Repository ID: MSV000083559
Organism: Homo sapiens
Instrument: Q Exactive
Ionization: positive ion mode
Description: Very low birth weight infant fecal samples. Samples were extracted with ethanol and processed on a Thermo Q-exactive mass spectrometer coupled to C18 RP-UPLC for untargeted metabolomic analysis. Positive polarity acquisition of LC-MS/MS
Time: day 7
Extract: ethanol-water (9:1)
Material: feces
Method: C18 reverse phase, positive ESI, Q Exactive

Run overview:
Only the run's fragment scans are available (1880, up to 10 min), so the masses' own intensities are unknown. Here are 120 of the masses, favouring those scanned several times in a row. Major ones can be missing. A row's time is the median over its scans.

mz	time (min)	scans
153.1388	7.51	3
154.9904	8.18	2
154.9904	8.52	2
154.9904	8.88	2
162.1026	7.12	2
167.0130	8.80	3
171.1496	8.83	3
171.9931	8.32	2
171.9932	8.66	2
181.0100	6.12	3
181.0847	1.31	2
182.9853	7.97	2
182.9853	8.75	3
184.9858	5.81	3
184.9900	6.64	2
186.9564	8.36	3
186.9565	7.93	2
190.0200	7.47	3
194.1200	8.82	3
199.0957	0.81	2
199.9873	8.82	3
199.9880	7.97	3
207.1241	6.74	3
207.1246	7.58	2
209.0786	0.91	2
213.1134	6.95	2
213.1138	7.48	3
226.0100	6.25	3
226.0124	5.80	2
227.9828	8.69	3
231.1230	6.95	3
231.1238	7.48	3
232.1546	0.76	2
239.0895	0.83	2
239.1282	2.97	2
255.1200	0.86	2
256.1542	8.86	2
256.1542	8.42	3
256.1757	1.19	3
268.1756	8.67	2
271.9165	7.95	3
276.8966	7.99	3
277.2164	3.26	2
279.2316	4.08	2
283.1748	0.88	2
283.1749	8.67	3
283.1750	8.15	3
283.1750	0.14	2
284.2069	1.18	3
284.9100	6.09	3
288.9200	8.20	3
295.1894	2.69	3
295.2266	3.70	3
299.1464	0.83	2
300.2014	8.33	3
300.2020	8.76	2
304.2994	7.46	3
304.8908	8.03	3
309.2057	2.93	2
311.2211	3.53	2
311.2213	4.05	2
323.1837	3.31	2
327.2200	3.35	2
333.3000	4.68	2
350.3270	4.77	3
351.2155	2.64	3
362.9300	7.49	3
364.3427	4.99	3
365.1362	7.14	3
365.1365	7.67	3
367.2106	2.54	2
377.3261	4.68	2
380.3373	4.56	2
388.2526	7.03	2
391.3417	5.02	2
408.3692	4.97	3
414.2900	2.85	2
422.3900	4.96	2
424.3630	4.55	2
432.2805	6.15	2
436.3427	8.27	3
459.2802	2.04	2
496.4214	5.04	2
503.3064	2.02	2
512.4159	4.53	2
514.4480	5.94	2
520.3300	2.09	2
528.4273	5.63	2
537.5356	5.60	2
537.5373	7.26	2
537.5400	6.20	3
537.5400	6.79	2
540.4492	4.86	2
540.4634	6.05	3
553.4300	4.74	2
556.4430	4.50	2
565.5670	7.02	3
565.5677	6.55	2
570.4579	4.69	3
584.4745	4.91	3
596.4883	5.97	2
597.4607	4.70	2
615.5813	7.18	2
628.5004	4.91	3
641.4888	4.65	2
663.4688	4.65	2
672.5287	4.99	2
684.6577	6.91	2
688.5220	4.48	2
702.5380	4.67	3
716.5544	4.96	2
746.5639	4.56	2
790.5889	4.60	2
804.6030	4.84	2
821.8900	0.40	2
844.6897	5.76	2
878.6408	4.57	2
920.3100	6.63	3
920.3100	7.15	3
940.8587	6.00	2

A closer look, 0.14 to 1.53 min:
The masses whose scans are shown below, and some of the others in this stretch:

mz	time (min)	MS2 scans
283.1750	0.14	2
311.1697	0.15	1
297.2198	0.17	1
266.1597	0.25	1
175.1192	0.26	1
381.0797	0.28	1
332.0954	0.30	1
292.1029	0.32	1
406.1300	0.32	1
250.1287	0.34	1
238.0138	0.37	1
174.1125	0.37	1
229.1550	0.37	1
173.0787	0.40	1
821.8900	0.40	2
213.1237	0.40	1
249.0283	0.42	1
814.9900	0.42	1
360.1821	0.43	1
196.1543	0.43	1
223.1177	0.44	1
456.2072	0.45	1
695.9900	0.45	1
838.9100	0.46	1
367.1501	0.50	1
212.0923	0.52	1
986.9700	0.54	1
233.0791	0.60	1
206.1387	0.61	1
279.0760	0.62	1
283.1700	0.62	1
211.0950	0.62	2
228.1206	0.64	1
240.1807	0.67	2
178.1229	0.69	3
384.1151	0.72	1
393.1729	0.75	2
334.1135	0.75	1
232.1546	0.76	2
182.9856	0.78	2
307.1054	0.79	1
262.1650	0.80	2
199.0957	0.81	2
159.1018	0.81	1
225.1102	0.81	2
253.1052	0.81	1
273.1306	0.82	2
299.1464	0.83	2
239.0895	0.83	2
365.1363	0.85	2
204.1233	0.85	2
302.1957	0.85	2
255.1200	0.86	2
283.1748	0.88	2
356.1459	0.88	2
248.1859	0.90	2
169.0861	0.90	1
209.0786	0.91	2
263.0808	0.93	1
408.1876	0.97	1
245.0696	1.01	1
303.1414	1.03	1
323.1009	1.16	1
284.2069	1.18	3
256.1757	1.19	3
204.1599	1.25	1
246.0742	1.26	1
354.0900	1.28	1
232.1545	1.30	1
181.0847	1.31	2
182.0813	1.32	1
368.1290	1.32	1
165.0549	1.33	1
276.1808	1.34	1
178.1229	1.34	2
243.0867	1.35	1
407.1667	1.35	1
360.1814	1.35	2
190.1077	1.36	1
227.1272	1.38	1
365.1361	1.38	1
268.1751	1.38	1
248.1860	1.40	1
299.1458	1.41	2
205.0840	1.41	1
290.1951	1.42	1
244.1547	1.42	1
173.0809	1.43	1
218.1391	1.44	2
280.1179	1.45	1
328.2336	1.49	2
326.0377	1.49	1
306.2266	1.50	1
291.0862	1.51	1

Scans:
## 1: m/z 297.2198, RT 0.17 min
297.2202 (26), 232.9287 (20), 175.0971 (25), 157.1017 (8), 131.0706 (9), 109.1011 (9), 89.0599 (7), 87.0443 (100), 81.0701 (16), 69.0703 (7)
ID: Ion formula probably C21H29O+. This spectrum alone may not be enough to confirm it. Much of the strong signal is not assigned to this ion.

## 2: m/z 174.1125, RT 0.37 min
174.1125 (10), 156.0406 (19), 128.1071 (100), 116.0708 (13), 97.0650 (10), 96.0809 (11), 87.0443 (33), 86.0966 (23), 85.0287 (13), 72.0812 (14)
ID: Ion C8H16NO3+, likely [M+H]+ of C8H15NO3; structure open.
Candidates for C8H15NO3 [M+H]+, with the chance of each: CC(=O)CC(C)NC(C)C(=O)O, p=0.18; 3-methyl-2-(2-oxopropylamino)butanoic acid, CC(=O)CNC(C(=O)O)C(C)C, p=0.07; N-acetyl-l-leucine, CC(=O)NC(CC(C)C)C(=O)O, p=0.03; other, p=0.72
Peak formulas, by exact mass: 174.1125 = C8H16NO3+ (precursor); 128.1071 = C7H14NO+ (loss of CH2O2); 116.0708 = C5H10NO2+ (loss of C3H6O); 97.0650 = C6H9O+ (loss of C2H7NO2); 96.0809 = C6H10N+ (loss of C2H6O3); 87.0443 = C4H7O2+ (loss of C4H9NO); 86.0966 = C5H12N+ (loss of C3H4O3); 85.0287 = C4H5O2+ (loss of C4H11NO); 72.0812 = C4H10N+

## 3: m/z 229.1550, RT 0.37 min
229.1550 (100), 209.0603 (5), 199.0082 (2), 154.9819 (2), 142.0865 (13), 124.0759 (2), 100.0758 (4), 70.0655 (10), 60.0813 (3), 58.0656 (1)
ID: [M]+ of C11H21N2O3; best candidate, uncertain: Tmap, CC(C(=O)N1CCCC1C(=O)[O-])[N+](C)(C)C. Likely class: Carboxylic acids and derivatives.
Candidates for C11H20N2O3 [M]+, with the chance of each: Tmap, CC(C(=O)N1CCCC1C(=O)[O-])[N+](C)(C)C, p=0.67; other, p=0.33
Peak formulas, by exact mass: 229.1550 = C11H21N2O3+ (precursor); 142.0865 = C7H12NO2+ (loss of C4H9NO); 124.0759 = C7H10NO+; 100.0758 = C5H10NO+; 70.0655 = C4H8N+; 60.0813 = C3H10N+; 58.0656 = C3H8N+

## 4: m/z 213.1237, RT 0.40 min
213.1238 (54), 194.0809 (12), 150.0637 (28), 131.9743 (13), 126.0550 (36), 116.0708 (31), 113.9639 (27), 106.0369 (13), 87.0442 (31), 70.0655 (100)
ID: Ion C10H17N2O3+, likely [M+H]+ of C10H16N2O3; structure open. Likely class: Carboxylic acids and derivatives.
Candidates for C10H16N2O3 [M+H]+, with the chance of each: Pro-Pro, O=C(O)C1CCCN1C(=O)C1CCCN1, p=0.14; other, p=0.86
Peak formulas, by exact mass: 213.1238 = C10H17N2O3+ (precursor); 126.0550 = C6H8NO2+ (loss of C4H9NO); 116.0708 = C5H10NO2+ (loss of C5H7NO); 87.0442 = C4H7O2+; 70.0655 = C4H8N+

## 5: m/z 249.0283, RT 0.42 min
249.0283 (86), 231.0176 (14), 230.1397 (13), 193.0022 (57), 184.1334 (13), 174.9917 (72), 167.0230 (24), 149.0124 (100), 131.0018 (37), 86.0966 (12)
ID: Reads as metal adduct ion.

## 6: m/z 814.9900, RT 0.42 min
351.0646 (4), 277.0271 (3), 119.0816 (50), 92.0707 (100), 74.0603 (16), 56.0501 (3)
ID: Low-mass fragments fit 119.0816 C4H11N2O2+, 92.0707 C3H10NO2+, 74.0603 C3H8NO+. Formula: undetermined. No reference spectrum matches.

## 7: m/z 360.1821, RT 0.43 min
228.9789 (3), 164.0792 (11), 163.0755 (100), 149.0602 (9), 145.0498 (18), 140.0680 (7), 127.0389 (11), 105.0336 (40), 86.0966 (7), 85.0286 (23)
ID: [M+NH4]+ of C20H22O5; a weak lead is Di(propylene glycol) dibenzoate, CC(COCC(C)OC(=O)c1ccccc1)OC(=O)c1ccccc1 or something close to it. Likely class: Benzene and substituted derivatives.
Candidates for C20H22O5 [M+NH4]+, with the chance of each: Di(propylene glycol) dibenzoate, CC(COCC(C)OC(=O)c1ccccc1)OC(=O)c1ccccc1, p=0.31; 2-(2-benzoyloxypropoxy)propyl benzoate, CC(COC(=O)c1ccccc1)OCC(C)OC(=O)c1ccccc1, p=0.17; 2-(1-benzoyloxypropan-2-yloxy)propyl benzoate, CC(COC(=O)c1ccccc1)OC(C)COC(=O)c1ccccc1, p=0.09; 3-(3-benzoyloxypropoxy)propyl benzoate, O=C(OCCCOCCCOC(=O)c1ccccc1)c1ccccc1, p=0.05; other, p=0.38
Peak formulas, by exact mass: 163.0755 = C10H11O2+; 149.0602 = C9H9O2+; 145.0498 = C6H9O4+; 127.0389 = C6H7O3+; 105.0336 = C7H5O+; 85.0286 = C4H5O2+

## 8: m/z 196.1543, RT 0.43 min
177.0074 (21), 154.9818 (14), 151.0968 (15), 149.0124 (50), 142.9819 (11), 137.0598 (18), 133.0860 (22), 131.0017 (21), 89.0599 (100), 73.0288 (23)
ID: [M+NH4]+ of C8H18O4; best candidate, uncertain: 2-[2-(2-Ethoxyethoxy)ethoxy]ethanol, CCOCCOCCOCCO.
Candidates for C8H18O4 [M+NH4]+, with the chance of each: 2-[2-(2-Ethoxyethoxy)ethoxy]ethanol, CCOCCOCCOCCO, p=0.52; other, p=0.48
Peak formulas, by exact mass: 151.0968 = C6H15O4+ (loss of C2H7N); 133.0860 = C6H13O3+; 89.0599 = C4H9O2+; 73.0288 = C3H5O2+

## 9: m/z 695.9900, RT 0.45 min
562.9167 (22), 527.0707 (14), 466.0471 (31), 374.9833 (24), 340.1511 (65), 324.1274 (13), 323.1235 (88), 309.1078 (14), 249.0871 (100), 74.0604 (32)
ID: Low-mass fragments fit 74.0604 C3H8NO+. Formula: undetermined. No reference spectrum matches.

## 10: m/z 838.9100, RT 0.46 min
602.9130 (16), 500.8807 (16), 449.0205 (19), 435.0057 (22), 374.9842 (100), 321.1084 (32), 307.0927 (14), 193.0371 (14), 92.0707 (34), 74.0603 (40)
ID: Low-mass fragments fit 92.0707 C3H10NO2+, 74.0603 C3H8NO+. Formula: undetermined. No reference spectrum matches.

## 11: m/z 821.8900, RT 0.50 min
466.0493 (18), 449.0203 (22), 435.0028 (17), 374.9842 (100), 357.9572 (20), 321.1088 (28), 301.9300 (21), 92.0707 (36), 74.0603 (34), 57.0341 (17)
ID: Low-mass fragments fit 92.0707 C3H10NO2+, 74.0603 C3H8NO+, 57.0341 C3H5O+. Formula: undetermined. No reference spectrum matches.

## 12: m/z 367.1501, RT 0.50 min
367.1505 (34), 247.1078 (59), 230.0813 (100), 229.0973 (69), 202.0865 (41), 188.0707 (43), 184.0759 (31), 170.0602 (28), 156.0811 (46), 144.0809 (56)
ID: Tentative formulas, best first: C17H23N2O7+, score 0.93. If right, neutral C17H22N2O7, [M+H]+. If C17H23N2O7+: fragments: 247.1078 C13H15N2O3+, 230.0813 C13H12NO3+, 229.0973 C13H13N2O2+, 202.0865 C12H12NO2+, 188.0707 C11H10NO2+, 184.0759 C12H10NO+, 170.0602 C11H8NO+, 156.0811 C11H10N+, 144.0809 C10H10N+. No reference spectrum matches.

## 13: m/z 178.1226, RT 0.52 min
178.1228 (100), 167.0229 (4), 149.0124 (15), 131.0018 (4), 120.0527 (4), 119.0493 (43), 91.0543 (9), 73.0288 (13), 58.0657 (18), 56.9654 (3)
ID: Ion C11H16NO+, likely [M]+ of C11H16NO; structure open.
Candidates for C11H16NO [M]+, with the chance of each: trimethyl(phenacyl)azanium, C[N+](C)(C)CC(=O)c1ccccc1, p=0.51; other, p=0.49
Peak formulas, by exact mass: 178.1228 = C11H16NO+ (precursor); 119.0493 = C8H7O+ (loss of C3H9N); 91.0543 = C7H7+ (loss of C4H9NO); 58.0657 = C3H8N+

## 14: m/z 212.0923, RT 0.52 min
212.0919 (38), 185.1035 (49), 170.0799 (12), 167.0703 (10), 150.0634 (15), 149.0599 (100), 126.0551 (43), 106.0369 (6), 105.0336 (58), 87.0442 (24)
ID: Ion formula probably C10H14NO4+. A better scan would help confirm this.
Peak formulas, by exact mass: 212.0919 = C10H14NO4+ (precursor); 167.0703 = C9H11O3+ (loss of CH3NO); 149.0599 = C9H9O2+ (loss of CH5NO2); 126.0551 = C6H8NO2+ (loss of C4H6O2); 105.0336 = C7H5O+; 87.0442 = C4H7O2+

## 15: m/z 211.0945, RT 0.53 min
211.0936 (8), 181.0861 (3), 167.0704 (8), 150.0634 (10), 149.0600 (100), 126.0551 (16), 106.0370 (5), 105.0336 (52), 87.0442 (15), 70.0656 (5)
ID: Ion formula probably C9H16NaO4+. This ion alone may not settle the call.

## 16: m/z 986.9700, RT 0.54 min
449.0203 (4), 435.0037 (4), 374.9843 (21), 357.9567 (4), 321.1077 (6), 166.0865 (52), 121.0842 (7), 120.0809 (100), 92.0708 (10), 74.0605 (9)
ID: Low-mass fragments fit 120.0809 C8H10N+, 92.0708 C3H10NO2+, 74.0605 C3H8NO+. Often a marker: 120.0809 (phenylalanine immonium); isomers are possible. Formula: undetermined. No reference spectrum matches.

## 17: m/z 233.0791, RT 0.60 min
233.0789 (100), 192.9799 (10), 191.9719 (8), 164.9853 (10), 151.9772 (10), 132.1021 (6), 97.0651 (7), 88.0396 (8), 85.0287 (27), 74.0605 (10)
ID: Reads as inorganic or metal-containing ion. A better scan would help confirm this.

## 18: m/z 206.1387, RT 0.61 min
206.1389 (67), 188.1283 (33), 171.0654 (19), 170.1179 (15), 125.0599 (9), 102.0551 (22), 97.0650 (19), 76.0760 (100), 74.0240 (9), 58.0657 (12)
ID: C9H19NO4, [M+H]+: Dexpanthenol or an isomer (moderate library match). CC(C)(CO)C(O)C(=O)NCCCO. Belongs to Lipids and lipid-like molecules > Fatty Acyls.
Peak formulas, by exact mass: 206.1389 = C9H20NO4+ (precursor); 188.1283 = C9H18NO3+ (loss of H2O); 170.1179 = C9H16NO2+ (loss of 2 H2O); 102.0551 = C4H8NO2+; 76.0760 = C3H10NO+; 74.0240 = C2H4NO2+; 58.0657 = C3H8N+

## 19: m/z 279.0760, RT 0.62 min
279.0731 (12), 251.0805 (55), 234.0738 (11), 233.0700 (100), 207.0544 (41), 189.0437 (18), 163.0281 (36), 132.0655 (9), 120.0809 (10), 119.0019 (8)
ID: Reads as metal adduct ion.

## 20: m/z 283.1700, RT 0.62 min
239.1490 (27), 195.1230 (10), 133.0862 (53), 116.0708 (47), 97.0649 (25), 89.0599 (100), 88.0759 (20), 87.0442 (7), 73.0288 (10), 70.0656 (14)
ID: Low-mass fragments fit 89.0599 C4H9O2+, 88.0759 C4H10NO+, 87.0442 C4H7O2+, 73.0288 C3H5O2+, 70.0656 C4H8N+. Often a marker: 89.0599 (polyethylene glycol unit); isomers are possible. Formula: undetermined. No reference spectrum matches.

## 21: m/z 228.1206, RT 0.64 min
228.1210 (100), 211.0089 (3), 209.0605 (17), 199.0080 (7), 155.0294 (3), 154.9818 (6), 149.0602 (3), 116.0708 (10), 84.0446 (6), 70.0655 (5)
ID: Appears at about the same time as scan 18, and the two masses fit one molecule, C9H19NO4, as [M+H]+ there and [M+Na]+ here. That would make the ion C9H19NNaO4+.

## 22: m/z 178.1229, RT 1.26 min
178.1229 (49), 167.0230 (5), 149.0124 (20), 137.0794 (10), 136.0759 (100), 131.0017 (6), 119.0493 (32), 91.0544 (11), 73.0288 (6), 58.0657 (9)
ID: The ion is C11H16NO+.
Candidates, with the chance of each: Deterenol, CC(C)NCC(O)c1ccc(O)cc1 as [M+H-H2O]+, p=0.16; trimethyl(phenacyl)azanium, C[N+](C)(C)CC(=O)c1ccccc1 as [M]+, p=0.09; other, p=0.75
Peak formulas, by exact mass: 178.1229 = C11H16NO+ (precursor); 136.0759 = C8H10NO+ (loss of C3H6); 119.0493 = C8H7O+ (loss of C3H9N); 91.0544 = C7H7+ (loss of C4H9NO); 58.0657 = C3H8N+

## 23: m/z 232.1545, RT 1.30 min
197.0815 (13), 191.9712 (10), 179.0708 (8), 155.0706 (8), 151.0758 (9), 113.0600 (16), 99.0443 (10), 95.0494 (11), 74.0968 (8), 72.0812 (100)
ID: The ion is C11H22NO4+.
Peak formulas, by exact mass: 155.0706 = C8H11O3+; 151.0758 = C9H11O2+; 113.0600 = C6H9O2+; 99.0443 = C5H7O2+; 95.0494 = C6H7O+

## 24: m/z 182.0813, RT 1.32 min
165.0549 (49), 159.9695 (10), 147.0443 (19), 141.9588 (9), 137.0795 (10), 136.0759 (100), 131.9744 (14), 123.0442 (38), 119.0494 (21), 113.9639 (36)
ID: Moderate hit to Tyrosine, NC(Cc1ccc(O)cc1)C(=O)O; C9H11NO3 as [M+H]+. The formula is firmer than the structure. (Organic acids and derivatives > Carboxylic acids and derivatives).
Peak formulas, by exact mass: 165.0549 = C9H9O3+ (loss of NH3); 147.0443 = C9H7O2+ (loss of H2O + NH3); 136.0759 = C8H10NO+ (loss of CH2O2); 123.0442 = C7H7O2+ (loss of C2H5NO); 119.0494 = C8H7O+ (loss of CH5NO2)

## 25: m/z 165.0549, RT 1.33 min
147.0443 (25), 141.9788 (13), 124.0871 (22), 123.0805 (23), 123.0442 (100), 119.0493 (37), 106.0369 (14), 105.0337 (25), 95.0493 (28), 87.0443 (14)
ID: Elutes with scan 24, and together they fit one molecule, C9H11NO3, as [M+H]+ there and [M+H-NH3]+ here. That would make the ion C9H9O3+.
Peak formulas, by exact mass: 147.0443 = C9H7O2+ (loss of H2O); 123.0442 = C7H7O2+ (loss of C2H2O); 119.0493 = C8H7O+ (loss of CH2O2); 105.0337 = C7H5O+ (loss of C2H4O2); 95.0493 = C6H7O+ (loss of C3H2O2)

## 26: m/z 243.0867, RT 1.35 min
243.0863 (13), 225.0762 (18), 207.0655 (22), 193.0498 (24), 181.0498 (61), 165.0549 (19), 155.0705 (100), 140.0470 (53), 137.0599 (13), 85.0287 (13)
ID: Ion C11H15O6+, likely [M+H]+ of C11H14O6; structure open. Likely class: Organooxygen compounds.
Candidates for C11H14O6 [M+H]+, with the chance of each: 2,3-dihydroxy-1-(4-hydroxy-3,5-dimethoxyphenyl)propan-1-one, COc1cc(C(=O)C(O)CO)cc(OC)c1O, p=0.48; methyl 2-hydroxy-2-(4-hydroxy-3,5-dimethoxyphenyl)acetate, COC(=O)C(O)c1cc(OC)c(O)c(OC)c1, p=0.04; other, p=0.48
Peak formulas, by exact mass: 243.0863 = C11H15O6+ (precursor); 225.0762 = C11H13O5+ (loss of H2O); 207.0655 = C11H11O4+ (loss of 2 H2O); 193.0498 = C10H9O4+; 181.0498 = C9H9O4+ (loss of C2H6O2); 165.0549 = C9H9O3+ (loss of C2H6O3); 155.0705 = C8H11O3+ (loss of C3H4O3); 140.0470 = C7H8O3+•; 137.0599 = C8H9O2+; 85.0287 = C4H5O2+

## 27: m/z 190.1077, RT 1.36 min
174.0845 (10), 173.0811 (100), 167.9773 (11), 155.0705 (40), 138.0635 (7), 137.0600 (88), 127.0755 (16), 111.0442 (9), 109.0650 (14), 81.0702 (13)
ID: Ion C8H16NO4+, likely [M+NH4]+ of C8H12O4; structure open.
Peak formulas, by exact mass: 173.0811 = C8H13O4+ (loss of NH3); 155.0705 = C8H11O3+ (loss of H2O + NH3); 137.0600 = C8H9O2+ (loss of 2 H2O + NH3); 127.0755 = C7H11O2+ (loss of CH5NO2); 111.0442 = C6H7O2+; 109.0650 = C7H9O+; 81.0702 = C6H9+

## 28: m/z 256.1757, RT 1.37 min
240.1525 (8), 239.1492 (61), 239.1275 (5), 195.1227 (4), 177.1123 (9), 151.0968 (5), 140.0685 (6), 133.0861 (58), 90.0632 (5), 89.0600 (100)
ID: [M+NH4]+ of C10H22O6: pentaethylene glycol, OCCOCCOCCOCCOCCO. Likely class: Organooxygen compounds.
Candidates for C10H22O6 [M+NH4]+, with the chance of each: pentaethylene glycol, OCCOCCOCCOCCOCCO, p=0.90; other, p=0.10
Peak formulas, by exact mass: 239.1492 = C10H23O6+ (loss of NH3); 177.1123 = C8H17O4+; 151.0968 = C6H15O4+; 133.0861 = C6H13O3+; 89.0600 = C4H9O2+

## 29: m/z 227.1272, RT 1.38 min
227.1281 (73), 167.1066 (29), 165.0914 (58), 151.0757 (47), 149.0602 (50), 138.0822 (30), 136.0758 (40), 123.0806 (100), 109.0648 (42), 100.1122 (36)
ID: Ion C12H19O4+, likely [M+H]+ of C12H18O4; structure open.
Peak formulas, by exact mass: 227.1281 = C12H19O4+ (precursor); 167.1066 = C10H15O2+ (loss of C2H4O2); 165.0914 = C10H13O2+ (loss of C2H6O2); 151.0757 = C9H11O2+ (loss of C3H8O2); 149.0602 = C9H9O2+; 123.0806 = C8H11O+; 109.0648 = C7H9O+

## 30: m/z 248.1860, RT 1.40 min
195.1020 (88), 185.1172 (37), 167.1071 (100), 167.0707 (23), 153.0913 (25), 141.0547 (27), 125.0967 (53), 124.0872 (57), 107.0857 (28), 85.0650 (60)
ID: Ion C12H26NO4+, likely [M+NH4]+ of C12H22O4; structure open.
Peak formulas, by exact mass: 185.1172 = C10H17O3+; 167.1071 = C10H15O2+; 153.0913 = C9H13O2+; 125.0967 = C8H13O+; 107.0857 = C8H11+; 85.0650 = C5H9O+

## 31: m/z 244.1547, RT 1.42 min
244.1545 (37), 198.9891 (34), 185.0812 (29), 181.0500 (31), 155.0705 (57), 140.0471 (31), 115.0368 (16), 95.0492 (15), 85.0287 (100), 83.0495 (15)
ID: Level 3: CAR 5:1 | C12H21NO4 | [M+H]+.
Peak formulas, by exact mass: 244.1545 = C12H22NO4+ (precursor); 185.0812 = C9H13O4+ (loss of C3H9N); 155.0705 = C8H11O3+ (loss of C4H11NO); 140.0471 = C7H8O3+•; 95.0492 = C6H7O+; 85.0287 = C4H5O2+; 83.0495 = C5H7O+

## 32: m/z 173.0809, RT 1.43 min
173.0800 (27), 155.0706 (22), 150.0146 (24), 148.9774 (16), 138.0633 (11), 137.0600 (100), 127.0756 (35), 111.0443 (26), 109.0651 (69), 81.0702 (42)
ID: Comes out with scan 27, and the two masses fit one molecule, C8H12O4, as [M+NH4]+ there and [M+H]+ here. That would make the ion C8H13O4+.
Peak formulas, by exact mass: 173.0800 = C8H13O4+ (precursor); 155.0706 = C8H11O3+ (loss of H2O); 137.0600 = C8H9O2+ (loss of 2 H2O); 127.0756 = C7H11O2+ (loss of CH2O2); 111.0443 = C6H7O2+ (loss of C2H6O2); 109.0651 = C7H9O+ (loss of CH2O2 + H2O); 81.0702 = C6H9+ (loss of C2H4O4)

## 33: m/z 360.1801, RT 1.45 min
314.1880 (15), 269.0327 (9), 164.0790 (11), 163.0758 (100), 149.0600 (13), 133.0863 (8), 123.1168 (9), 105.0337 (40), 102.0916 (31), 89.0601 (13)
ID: The ion is C20H26NO5+.
Peak formulas, by exact mass: 163.0758 = C10H11O2+; 149.0600 = C9H9O2+; 123.1168 = C9H15+; 105.0337 = C7H5O+; 102.0916 = C5H12NO+

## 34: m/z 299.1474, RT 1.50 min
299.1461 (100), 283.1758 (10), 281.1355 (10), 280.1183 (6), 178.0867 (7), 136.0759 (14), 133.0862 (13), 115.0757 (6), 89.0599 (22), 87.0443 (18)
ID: Ion C13H24NaO6+, likely [M+Na]+ of C13H24O6; structure open. A better scan would help confirm this.
Peak formulas, by exact mass: 299.1461 = C13H24NaO6+ (precursor); 281.1355 = C13H22NaO5+ (loss of H2O); 133.0862 = C6H13O3+; 115.0757 = C6H11O2+; 89.0599 = C4H9O2+; 87.0443 = C4H7O2+

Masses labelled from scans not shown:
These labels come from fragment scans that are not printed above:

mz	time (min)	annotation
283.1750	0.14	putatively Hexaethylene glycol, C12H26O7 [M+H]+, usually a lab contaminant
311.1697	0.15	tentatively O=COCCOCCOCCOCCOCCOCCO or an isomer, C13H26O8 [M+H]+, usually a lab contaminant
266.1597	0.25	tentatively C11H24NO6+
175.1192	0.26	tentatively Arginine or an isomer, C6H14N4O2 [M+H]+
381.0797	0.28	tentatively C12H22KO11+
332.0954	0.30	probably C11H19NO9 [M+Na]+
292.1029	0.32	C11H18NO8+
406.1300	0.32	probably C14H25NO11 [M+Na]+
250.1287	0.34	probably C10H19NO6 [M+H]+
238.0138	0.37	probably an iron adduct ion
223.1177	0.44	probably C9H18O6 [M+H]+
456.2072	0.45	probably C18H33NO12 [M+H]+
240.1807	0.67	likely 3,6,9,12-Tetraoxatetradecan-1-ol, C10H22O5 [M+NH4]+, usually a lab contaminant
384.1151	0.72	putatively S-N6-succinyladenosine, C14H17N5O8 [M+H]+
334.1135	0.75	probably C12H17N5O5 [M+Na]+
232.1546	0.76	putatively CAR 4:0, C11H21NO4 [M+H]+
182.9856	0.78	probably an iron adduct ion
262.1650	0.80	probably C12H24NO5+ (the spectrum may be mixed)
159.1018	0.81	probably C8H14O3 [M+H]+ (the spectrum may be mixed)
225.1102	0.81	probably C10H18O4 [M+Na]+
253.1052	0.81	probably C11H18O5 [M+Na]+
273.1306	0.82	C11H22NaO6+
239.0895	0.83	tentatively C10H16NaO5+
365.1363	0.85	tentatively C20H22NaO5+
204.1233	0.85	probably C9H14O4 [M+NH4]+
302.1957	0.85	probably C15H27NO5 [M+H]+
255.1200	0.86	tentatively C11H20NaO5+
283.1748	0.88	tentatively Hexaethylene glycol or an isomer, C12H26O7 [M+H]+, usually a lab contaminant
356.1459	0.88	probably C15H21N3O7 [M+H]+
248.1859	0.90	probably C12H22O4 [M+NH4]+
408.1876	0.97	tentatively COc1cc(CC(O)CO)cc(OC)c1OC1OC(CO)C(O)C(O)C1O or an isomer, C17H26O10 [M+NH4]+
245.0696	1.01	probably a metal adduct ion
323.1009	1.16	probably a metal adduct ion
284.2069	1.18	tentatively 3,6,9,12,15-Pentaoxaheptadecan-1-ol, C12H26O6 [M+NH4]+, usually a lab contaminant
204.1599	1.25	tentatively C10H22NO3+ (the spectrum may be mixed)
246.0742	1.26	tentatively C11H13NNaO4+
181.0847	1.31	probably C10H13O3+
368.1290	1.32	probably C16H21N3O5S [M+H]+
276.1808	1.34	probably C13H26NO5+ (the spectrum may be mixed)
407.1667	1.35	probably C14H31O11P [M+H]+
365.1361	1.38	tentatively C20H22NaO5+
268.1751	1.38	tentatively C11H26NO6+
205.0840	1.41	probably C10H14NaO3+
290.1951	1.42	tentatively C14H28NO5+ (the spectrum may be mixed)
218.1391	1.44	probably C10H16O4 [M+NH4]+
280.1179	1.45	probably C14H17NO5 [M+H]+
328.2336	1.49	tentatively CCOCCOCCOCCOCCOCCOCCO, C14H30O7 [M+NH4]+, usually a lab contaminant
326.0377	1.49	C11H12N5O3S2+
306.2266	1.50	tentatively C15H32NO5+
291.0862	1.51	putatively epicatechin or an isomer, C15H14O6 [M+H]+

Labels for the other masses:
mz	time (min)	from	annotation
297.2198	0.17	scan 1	tentatively C21H29O+ (the spectrum may be mixed)
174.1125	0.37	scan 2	probably C8H15NO3 [M+H]+
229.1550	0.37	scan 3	tentatively Tmap, C11H21N2O3 [M]+
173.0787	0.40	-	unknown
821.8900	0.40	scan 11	unknown
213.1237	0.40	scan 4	probably C10H16N2O3 [M+H]+
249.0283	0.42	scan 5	probably a metal adduct ion
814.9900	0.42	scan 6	unknown
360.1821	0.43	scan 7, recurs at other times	tentatively Di(propylene glycol) dibenzoate or an isomer, C20H22O5 [M+NH4]+, usually a lab contaminant (perhaps background, or a peak's tail)
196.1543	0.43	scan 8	tentatively 2-[2-(2-Ethoxyethoxy)ethoxy]ethanol, C8H18O4 [M+NH4]+, usually a lab contaminant
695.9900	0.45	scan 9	unknown
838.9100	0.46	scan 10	unknown
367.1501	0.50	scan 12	unknown
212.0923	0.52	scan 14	tentatively C10H14NO4+
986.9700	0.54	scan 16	unknown
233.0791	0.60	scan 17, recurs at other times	probably an inorganic or metal-containing ion (perhaps background, or a peak's tail)
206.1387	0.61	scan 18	tentatively Dexpanthenol or an isomer, C9H19NO4 [M+H]+
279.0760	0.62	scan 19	probably a metal adduct ion
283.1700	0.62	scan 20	unknown
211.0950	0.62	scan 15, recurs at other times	tentatively C9H16NaO4+ (perhaps background, or a peak's tail)
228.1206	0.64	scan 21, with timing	probably [M+Na]+ of the molecule that gives 206.1387 (tentatively Dexpanthenol or an isomer)
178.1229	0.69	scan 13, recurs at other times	probably C11H16NO [M]+ (perhaps background, or a peak's tail)
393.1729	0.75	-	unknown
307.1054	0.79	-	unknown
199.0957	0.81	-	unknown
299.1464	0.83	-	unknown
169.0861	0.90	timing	probably [M+H-H2O]+ of the molecule that gives 204.1233 (C9H14O4)
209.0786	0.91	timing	probably [M+Na]+ of the molecule that gives 204.1233 (C9H14O4)
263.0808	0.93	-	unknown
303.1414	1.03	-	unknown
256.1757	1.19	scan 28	pentaethylene glycol, C10H22O6 [M+NH4]+, usually a lab contaminant
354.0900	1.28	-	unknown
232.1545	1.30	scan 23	C11H22NO4+
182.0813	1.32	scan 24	tentatively Tyrosine or an isomer, C9H11NO3 [M+H]+
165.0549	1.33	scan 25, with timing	probably [M+H-NH3]+ of the molecule that gives 182.0813 (tentatively Tyrosine or an isomer)
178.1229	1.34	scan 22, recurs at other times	C11H16NO+ (perhaps background, or a peak's tail)
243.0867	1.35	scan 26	probably C11H14O6 [M+H]+
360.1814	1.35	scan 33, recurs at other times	C20H26NO5+ (perhaps background, or a peak's tail)
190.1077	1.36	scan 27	probably C8H12O4 [M+NH4]+
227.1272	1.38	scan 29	probably C12H18O4 [M+H]+
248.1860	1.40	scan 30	probably C12H22O4 [M+NH4]+
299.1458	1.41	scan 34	probably C13H24O6 [M+Na]+
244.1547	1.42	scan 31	CAR 5:1, C12H21NO4 [M+H]+
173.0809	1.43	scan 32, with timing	probably [M+H]+ of the molecule that gives 190.1077 (C8H12O4)

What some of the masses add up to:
- At 0.61 min, 2 masses probably come from one molecule, tentatively Dexpanthenol or an isomer (C9H19NO4): 206.1387 [M+H]+ and 228.1206 [M+Na]+.
- At 0.85 min, 3 masses probably come from one molecule, C9H14O4: 204.1233 [M+NH4]+, 209.0786 [M+Na]+ and 169.0861 [M+H-H2O]+.
- At 1.32 min, 2 masses probably come from one molecule, tentatively Tyrosine or an isomer (C9H11NO3): 182.0813 [M+H]+ and 165.0549 [M+H-NH3]+.
- At 1.36 min, 2 masses probably come from one molecule, C8H12O4: 190.1077 [M+NH4]+ and 173.0809 [M+H]+.